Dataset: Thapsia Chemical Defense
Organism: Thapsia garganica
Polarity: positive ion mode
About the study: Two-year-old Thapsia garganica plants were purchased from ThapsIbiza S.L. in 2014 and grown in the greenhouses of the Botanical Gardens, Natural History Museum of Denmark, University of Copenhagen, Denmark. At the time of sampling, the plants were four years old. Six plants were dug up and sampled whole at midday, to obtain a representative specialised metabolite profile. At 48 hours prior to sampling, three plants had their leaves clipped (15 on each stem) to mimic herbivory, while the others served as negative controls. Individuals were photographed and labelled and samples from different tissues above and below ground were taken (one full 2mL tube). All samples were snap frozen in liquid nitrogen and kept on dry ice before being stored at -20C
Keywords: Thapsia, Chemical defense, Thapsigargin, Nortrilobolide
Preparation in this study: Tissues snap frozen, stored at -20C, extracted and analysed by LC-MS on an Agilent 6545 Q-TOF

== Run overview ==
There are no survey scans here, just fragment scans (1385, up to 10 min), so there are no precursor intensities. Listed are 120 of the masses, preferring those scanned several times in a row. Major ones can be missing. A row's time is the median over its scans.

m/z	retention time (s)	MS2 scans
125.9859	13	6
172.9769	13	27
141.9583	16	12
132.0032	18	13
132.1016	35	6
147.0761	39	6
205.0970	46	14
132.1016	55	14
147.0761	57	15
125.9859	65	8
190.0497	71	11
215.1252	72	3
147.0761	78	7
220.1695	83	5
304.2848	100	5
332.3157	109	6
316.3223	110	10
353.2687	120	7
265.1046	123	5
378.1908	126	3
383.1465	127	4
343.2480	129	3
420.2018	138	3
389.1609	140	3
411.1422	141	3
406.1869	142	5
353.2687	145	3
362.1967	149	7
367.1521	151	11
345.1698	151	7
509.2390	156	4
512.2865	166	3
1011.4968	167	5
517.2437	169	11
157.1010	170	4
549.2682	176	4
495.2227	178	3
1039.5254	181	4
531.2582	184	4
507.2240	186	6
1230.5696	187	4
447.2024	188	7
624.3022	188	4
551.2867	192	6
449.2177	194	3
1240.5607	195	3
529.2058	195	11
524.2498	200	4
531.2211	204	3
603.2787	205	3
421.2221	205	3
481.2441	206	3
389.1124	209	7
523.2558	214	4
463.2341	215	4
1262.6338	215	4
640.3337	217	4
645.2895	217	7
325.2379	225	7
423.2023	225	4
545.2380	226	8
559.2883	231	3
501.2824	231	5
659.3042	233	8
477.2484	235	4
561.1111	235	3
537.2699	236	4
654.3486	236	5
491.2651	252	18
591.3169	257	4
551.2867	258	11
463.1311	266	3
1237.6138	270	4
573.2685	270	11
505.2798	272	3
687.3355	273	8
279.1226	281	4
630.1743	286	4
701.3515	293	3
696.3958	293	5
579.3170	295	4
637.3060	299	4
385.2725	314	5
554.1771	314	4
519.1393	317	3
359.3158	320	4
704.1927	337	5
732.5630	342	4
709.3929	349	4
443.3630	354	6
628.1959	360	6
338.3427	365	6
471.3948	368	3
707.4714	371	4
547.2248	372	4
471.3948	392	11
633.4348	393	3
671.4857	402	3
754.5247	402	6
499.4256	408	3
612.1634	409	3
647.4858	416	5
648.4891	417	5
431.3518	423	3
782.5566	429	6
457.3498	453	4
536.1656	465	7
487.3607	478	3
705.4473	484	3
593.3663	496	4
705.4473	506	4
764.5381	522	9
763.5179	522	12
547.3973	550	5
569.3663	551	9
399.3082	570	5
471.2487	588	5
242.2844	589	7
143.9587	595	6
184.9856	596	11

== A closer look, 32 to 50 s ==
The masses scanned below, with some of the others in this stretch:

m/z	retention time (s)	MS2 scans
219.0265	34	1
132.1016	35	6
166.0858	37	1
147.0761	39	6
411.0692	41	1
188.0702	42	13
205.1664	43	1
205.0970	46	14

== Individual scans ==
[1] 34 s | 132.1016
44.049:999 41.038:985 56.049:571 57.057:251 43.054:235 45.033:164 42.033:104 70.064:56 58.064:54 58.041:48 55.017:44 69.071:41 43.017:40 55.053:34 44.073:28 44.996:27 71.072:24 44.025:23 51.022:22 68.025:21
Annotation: Ion C6H14NO2+, likely [M+H]+ of C6H13NO2; structure open.
Candidates for C6H13NO2 [M+H]+, with the chance of each: 0.40 Leucine, CC(C)CC(N)C(=O)O; 0.20 Isoleucine, CCC(C)C(N)C(=O)O; 0.40 something else
Assigned peaks: 70.064 C4H8N+ loss of C2H6O2; 69.071 C5H9+ loss of CH5NO2; 58.064 C3H8N+ loss of C3H6O2; 56.049 C3H6N+ loss of C3H8O2; 55.017 C3H3O+; 45.033 C2H5O+ loss of C4H9NO; 44.049 C2H6N+ loss of C4H8O2; 43.054 C3H7+ loss of C3H7NO2; 43.017 C2H3O+ loss of C4H11NO; 42.033 C2H4N+ loss of C4H10O2; 41.038 C3H5+ loss of C3H9NO2

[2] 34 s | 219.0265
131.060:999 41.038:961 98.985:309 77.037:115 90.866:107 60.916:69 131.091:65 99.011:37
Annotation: Fragments with one fitting formula: 41.038 C3H5+.

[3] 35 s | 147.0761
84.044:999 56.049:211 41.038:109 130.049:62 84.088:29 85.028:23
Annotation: [M+H]+ of Glutamine (C5H10N2O3); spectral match. OC(=O)C(N)CCC(=N)O.
Assigned peaks: 130.049 C5H8NO3+ loss of NH3; 85.028 C4H5O2+ loss of CH6N2O; 84.044 C4H6NO+ loss of CH5NO2; 56.049 C3H6N+ loss of C2H5NO3; 41.038 C3H5+

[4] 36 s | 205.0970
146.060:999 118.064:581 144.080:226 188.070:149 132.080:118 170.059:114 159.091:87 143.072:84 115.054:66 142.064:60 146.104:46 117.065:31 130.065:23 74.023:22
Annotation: Tryptophan, C11H12N2O2, [M+H]+, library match (level 2). SMILES NC(Cc1c[nH]c2ccccc12)C(=O)O. Belongs to Organoheterocyclic compounds > Indoles and derivatives.
Assigned peaks: 188.070 C11H10NO2+ loss of NH3; 170.059 C11H8NO+ loss of H2O + NH3; 159.091 C10H11N2+ tryptophan immonium; 146.060 C9H8NO+ loss of C2H5NO; 144.080 C10H10N+ loss of CH3NO2; 142.064 C10H8N+ loss of CH5NO2; 132.080 C9H10N+ (piece *Cc1c[nH]c2ccccc12); 130.065 C9H8N+ indolylmethyl (quinolinium); 118.064 C8H8N+ (piece *c1c[nH]c2ccccc12); 117.065 C4H9N2O2+ loss of C7H4; 115.054 C9H7+ loss of C2H6N2O2; 74.023 C2H4NO2+

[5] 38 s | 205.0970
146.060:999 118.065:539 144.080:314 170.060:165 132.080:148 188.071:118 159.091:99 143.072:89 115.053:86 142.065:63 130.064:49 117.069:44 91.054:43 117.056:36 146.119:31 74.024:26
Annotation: Level 2: Tryptophan | C11H12N2O2 | [M+H]+ | NC(Cc1c[nH]c2ccccc12)C(=O)O.
Assigned peaks: 188.071 C11H10NO2+ loss of NH3; 170.060 C11H8NO+ loss of H2O + NH3; 159.091 C10H11N2+ tryptophan immonium; 146.060 C9H8NO+ loss of C2H5NO; 144.080 C10H10N+ loss of CH3NO2; 142.065 C10H8N+ loss of CH5NO2; 132.080 C9H10N+ (piece *Cc1c[nH]c2ccccc12); 130.064 C9H8N+ indolylmethyl (quinolinium); 118.065 C8H8N+ (piece *c1c[nH]c2ccccc12); 117.069 C9H9+ loss of C2H4N2O2; 115.053 C9H7+ loss of C2H6N2O2; 91.054 C7H7+; 74.024 C2H4NO2+

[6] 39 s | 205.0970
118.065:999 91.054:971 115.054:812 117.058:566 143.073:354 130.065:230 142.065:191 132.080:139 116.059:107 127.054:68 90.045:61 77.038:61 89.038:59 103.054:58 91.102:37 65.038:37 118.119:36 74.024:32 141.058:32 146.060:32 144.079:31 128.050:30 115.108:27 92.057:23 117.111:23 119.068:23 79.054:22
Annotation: C11H12N2O2, seen as [M+H]+. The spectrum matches Tryptophan, NC(Cc1c[nH]c2ccccc12)C(=O)O (MSI level 2). Regioisomers cannot be ruled out by MS2.
Assigned peaks: 146.060 C9H8NO+ loss of C2H5NO; 143.073 C10H9N+•; 142.065 C10H8N+ loss of CH5NO2; 132.080 C9H10N+ (piece *Cc1c[nH]c2ccccc12); 130.065 C9H8N+ indolylmethyl (quinolinium); 128.050 C9H6N+ loss of C2H7NO2; 127.054 C10H7+ loss of CH6N2O2; 118.065 C8H8N+ (piece *c1c[nH]c2ccccc12); 117.058 C8H7N+•; 115.054 C9H7+ loss of C2H6N2O2; 103.054 C8H7+; 91.054 C7H7+; 89.038 C7H5+; 79.054 C6H7+; 77.038 C6H5+ phenyl; 74.024 C2H4NO2+; 65.038 C5H5+

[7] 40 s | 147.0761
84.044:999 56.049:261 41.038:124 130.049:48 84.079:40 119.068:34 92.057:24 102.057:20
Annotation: Best structure, with high confidence: Glutamine, NC(=O)CCC(N)C(=O)O (C5H10N2O3, [M+H]+). Likely class: Carboxylic acids and derivatives.
Candidates for C5H10N2O3 [M+H]+, with the chance of each: 0.94 Glutamine, NC(=O)CCC(N)C(=O)O; 0.06 something else
Assigned peaks: 130.049 C5H8NO3+ loss of NH3; 84.044 C4H6NO+ loss of CH5NO2; 56.049 C3H6N+ loss of C2H5NO3; 41.038 C3H5+

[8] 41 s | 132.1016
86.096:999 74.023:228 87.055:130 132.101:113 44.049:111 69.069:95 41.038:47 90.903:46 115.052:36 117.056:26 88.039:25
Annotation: Level 3: C6H13NO2 | [M+H]+ | Leucine or isomer | C(C)(C)CC(N)C(=O)O The isomer Norleucine (CCCCC(N)C(=O)O) fits about as well. Compound class: Organic acids and derivatives / Carboxylic acids and derivatives.
Assigned peaks: 132.101 C6H14NO2+ precursor; 86.096 C5H12N+ loss of CH2O2; 69.069 C5H9+ loss of CH5NO2; 44.049 C2H6N+ loss of C4H8O2; 41.038 C3H5+ loss of C3H9NO2

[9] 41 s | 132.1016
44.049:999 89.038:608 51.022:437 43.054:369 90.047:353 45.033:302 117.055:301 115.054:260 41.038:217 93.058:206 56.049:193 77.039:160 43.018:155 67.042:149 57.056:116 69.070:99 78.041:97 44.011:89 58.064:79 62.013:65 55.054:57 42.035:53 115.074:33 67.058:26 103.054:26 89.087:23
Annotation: Ion C6H14NO2+, likely [M+H]+ of C6H13NO2; structure open. Likely class: Carboxylic acids and derivatives.
Candidates for C6H13NO2 [M+H]+, with the chance of each: 0.41 Leucine, CC(C)CC(N)C(=O)O; 0.03 N-Methylvaline, CNC(C(=O)O)C(C)C; 0.56 something else
Assigned peaks: 69.070 C5H9+ loss of CH5NO2; 58.064 C3H8N+ loss of C3H6O2; 56.049 C3H6N+ loss of C3H8O2; 55.054 C4H7+ loss of C2H7NO2; 51.022 C4H3+; 45.033 C2H5O+ loss of C4H9NO; 44.049 C2H6N+ loss of C4H8O2; 43.054 C3H7+ loss of C3H7NO2; 43.018 C2H3O+ loss of C4H11NO; 41.038 C3H5+ loss of C3H9NO2

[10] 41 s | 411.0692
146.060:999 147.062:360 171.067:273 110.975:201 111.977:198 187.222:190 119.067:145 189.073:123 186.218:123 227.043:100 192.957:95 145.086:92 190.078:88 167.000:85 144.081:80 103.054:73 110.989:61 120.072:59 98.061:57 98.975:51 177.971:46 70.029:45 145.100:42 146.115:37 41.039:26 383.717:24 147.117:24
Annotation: Fragments with one fitting formula: 144.081 C10H10N+, 103.054 C8H7+, 98.061 C5H8NO+.

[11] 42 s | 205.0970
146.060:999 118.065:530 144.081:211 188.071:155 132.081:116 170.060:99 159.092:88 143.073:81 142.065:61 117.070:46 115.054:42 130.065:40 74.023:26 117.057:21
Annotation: Neutral formula C11H12N2O2 ([M+H]+); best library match Tryptophan, SMILES NC(Cc1c[nH]c2ccccc12)C(=O)O. No standard was run, so an isomer is possible. Compound class: Indoles and derivatives.
Assigned peaks: 188.071 C11H10NO2+ loss of NH3; 170.060 C11H8NO+ loss of H2O + NH3; 159.092 C10H11N2+ tryptophan immonium; 146.060 C9H8NO+ loss of C2H5NO; 144.081 C10H10N+ loss of CH3NO2; 142.065 C10H8N+ loss of CH5NO2; 132.081 C9H10N+ (piece *Cc1c[nH]c2ccccc12); 130.065 C9H8N+ indolylmethyl (quinolinium); 118.065 C8H8N+ (piece *c1c[nH]c2ccccc12); 117.070 C9H9+ loss of C2H4N2O2; 115.054 C9H7+ loss of C2H6N2O2; 74.023 C2H4NO2+

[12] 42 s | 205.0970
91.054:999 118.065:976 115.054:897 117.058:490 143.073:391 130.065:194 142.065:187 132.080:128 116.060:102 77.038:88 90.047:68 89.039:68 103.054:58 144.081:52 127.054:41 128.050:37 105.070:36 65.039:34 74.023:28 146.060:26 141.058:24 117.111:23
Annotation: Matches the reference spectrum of Tryptophan. Formula C11H12N2O2, ion [M+H]+, structure NC(Cc1c[nH]c2ccccc12)C(=O)O.
Assigned peaks: 146.060 C9H8NO+ loss of C2H5NO; 144.081 C10H10N+ loss of CH3NO2; 143.073 C10H9N+•; 142.065 C10H8N+ loss of CH5NO2; 132.080 C9H10N+ (piece *Cc1c[nH]c2ccccc12); 130.065 C9H8N+ indolylmethyl (quinolinium); 128.050 C9H6N+ loss of C2H7NO2; 127.054 C10H7+ loss of CH6N2O2; 118.065 C8H8N+ (piece *c1c[nH]c2ccccc12); 115.054 C9H7+ loss of C2H6N2O2; 105.070 C8H9+; 103.054 C8H7+; 91.054 C7H7+; 89.039 C7H5+; 77.038 C6H5+ phenyl; 74.023 C2H4NO2+; 65.039 C5H5+

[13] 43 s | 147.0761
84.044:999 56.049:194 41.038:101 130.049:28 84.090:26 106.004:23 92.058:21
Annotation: Neutral formula C5H10N2O3 ([M+H]+); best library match Glutamine, SMILES N=C(O)CCC(N)C(=O)O. Isomers are not excluded.
Assigned peaks: 130.049 C5H8NO3+ loss of NH3; 84.044 C4H6NO+ loss of CH5NO2; 56.049 C3H6N+ loss of C2H5NO3; 41.038 C3H5+

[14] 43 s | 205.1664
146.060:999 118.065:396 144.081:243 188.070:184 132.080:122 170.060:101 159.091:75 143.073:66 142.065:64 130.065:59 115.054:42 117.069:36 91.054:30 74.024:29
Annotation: Not annotated.

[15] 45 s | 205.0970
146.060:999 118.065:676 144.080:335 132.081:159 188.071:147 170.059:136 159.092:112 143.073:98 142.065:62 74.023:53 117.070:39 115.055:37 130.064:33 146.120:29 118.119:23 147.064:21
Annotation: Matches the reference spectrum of Tryptophan. Formula C11H12N2O2, ion [M+H]+, structure NC(Cc1c[nH]c2ccccc12)C(=O)O. Stereochemistry is not determined.
Assigned peaks: 188.071 C11H10NO2+ loss of NH3; 170.059 C11H8NO+ loss of H2O + NH3; 159.092 C10H11N2+ tryptophan immonium; 146.060 C9H8NO+ loss of C2H5NO; 144.080 C10H10N+ loss of CH3NO2; 142.065 C10H8N+ loss of CH5NO2; 132.081 C9H10N+ (piece *Cc1c[nH]c2ccccc12); 130.064 C9H8N+ indolylmethyl (quinolinium); 118.065 C8H8N+ (piece *c1c[nH]c2ccccc12); 117.070 C9H9+ loss of C2H4N2O2; 115.055 C9H7+ loss of C2H6N2O2; 74.023 C2H4NO2+

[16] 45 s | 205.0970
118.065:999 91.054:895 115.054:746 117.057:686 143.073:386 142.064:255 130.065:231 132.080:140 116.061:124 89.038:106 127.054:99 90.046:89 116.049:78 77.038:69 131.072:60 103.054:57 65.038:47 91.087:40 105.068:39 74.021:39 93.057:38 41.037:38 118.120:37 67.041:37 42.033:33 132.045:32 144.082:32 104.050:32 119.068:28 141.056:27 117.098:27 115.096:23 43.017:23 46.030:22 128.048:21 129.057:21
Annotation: [M+H]+ of Tryptophan (C11H12N2O2); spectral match. [nH]1cc(CC(N)C(=O)O)c2ccccc12 A positional isomer or stereoisomer could give the same spectrum.
Assigned peaks: 143.073 C10H9N+•; 142.064 C10H8N+ loss of CH5NO2; 132.080 C9H10N+ (piece *Cc1c[nH]c2ccccc12); 130.065 C9H8N+ indolylmethyl (quinolinium); 127.054 C10H7+ loss of CH6N2O2; 118.065 C8H8N+ (piece *c1c[nH]c2ccccc12); 117.057 C8H7N+•; 115.054 C9H7+ loss of C2H6N2O2; 104.050 C7H6N+; 103.054 C8H7+; 91.054 C7H7+; 89.038 C7H5+; 77.038 C6H5+ phenyl; 65.038 C5H5+

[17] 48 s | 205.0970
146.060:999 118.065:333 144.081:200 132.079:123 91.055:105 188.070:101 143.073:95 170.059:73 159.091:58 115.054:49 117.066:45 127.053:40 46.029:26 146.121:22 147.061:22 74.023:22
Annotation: Level 2: Tryptophan | C11H12N2O2 | [M+H]+ | c1ccc2[nH]cc(CC(N)C(=O)O)c2c1.
Assigned peaks: 188.070 C11H10NO2+ loss of NH3; 170.059 C11H8NO+ loss of H2O + NH3; 159.091 C10H11N2+ tryptophan immonium; 146.060 C9H8NO+ loss of C2H5NO; 144.081 C10H10N+ loss of CH3NO2; 132.079 C9H10N+ (piece *Cc1c[nH]c2ccccc12); 118.065 C8H8N+ (piece *c1c[nH]c2ccccc12); 117.066 C4H9N2O2+ loss of C7H4; 115.054 C9H7+ loss of C2H6N2O2; 91.055 C7H7+; 74.023 C2H4NO2+

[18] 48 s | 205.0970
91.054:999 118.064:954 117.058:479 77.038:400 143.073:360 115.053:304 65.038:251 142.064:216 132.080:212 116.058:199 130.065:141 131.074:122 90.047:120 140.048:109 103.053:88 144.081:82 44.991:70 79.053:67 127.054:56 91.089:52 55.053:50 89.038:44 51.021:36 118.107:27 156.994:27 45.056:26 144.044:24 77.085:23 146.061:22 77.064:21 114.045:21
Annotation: Ion C11H13N2O2+, likely [M+H]+ of C11H12N2O2; structure open.
Assigned peaks: 144.081 C10H10N+ loss of CH3NO2; 143.073 C10H9N+•; 142.064 C10H8N+ loss of CH5NO2; 132.080 C9H10N+ loss of C2H3NO2; 131.074 C9H9N+•; 130.065 C9H8N+ loss of C2H5NO2; 127.054 C10H7+ loss of CH6N2O2; 118.064 C8H8N+ loss of C3H5NO2; 117.058 C8H7N+•; 115.053 C9H7+ loss of C2H6N2O2; 103.053 C8H7+; 91.054 C7H7+; 90.047 C7H6+•; 89.038 C7H5+; 79.053 C6H7+; 77.038 C6H5+; 65.038 C5H5+

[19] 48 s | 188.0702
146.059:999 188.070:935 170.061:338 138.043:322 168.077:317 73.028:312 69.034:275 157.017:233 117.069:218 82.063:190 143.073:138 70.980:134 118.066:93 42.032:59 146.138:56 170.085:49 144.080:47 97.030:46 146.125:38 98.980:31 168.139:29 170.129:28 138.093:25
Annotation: Elutes with scan 4, and the two masses fit one molecule, C11H12N2O2, as [M+H]+ there and [M+H-NH3]+ here. That would make the ion C11H10NO2+.
Assigned peaks: 188.070 C11H10NO2+ precursor; 170.061 C11H8NO+ loss of H2O; 146.059 C9H8NO+ loss of C2H2O; 144.080 C10H10N+ loss of CO2; 143.073 C10H9N+•; 118.066 C8H8N+ loss of C3H2O2; 117.069 C9H9+ loss of C2HNO2; 73.028 C3H5O2+; 69.034 C4H5O+

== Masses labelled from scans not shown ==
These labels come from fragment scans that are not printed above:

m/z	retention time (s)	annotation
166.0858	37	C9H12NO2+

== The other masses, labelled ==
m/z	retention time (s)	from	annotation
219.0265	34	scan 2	unlabelled
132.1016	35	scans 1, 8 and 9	tentatively Leucine or an isomer, C6H13NO2 [M+H]+
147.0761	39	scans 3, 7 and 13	putatively Glutamine, C5H10N2O3 [M+H]+
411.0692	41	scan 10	unlabelled
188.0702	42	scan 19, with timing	probably [M+H-NH3]+ of the molecule that gives 205.0970 (putatively Tryptophan)
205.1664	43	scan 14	unlabelled
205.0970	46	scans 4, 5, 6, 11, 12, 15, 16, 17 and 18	putatively Tryptophan, C11H12N2O2 [M+H]+

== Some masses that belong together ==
- At 46 s, 2 masses probably come from one molecule, putatively Tryptophan (C11H12N2O2): 205.0970 [M+H]+ and 188.0702 [M+H-NH3]+.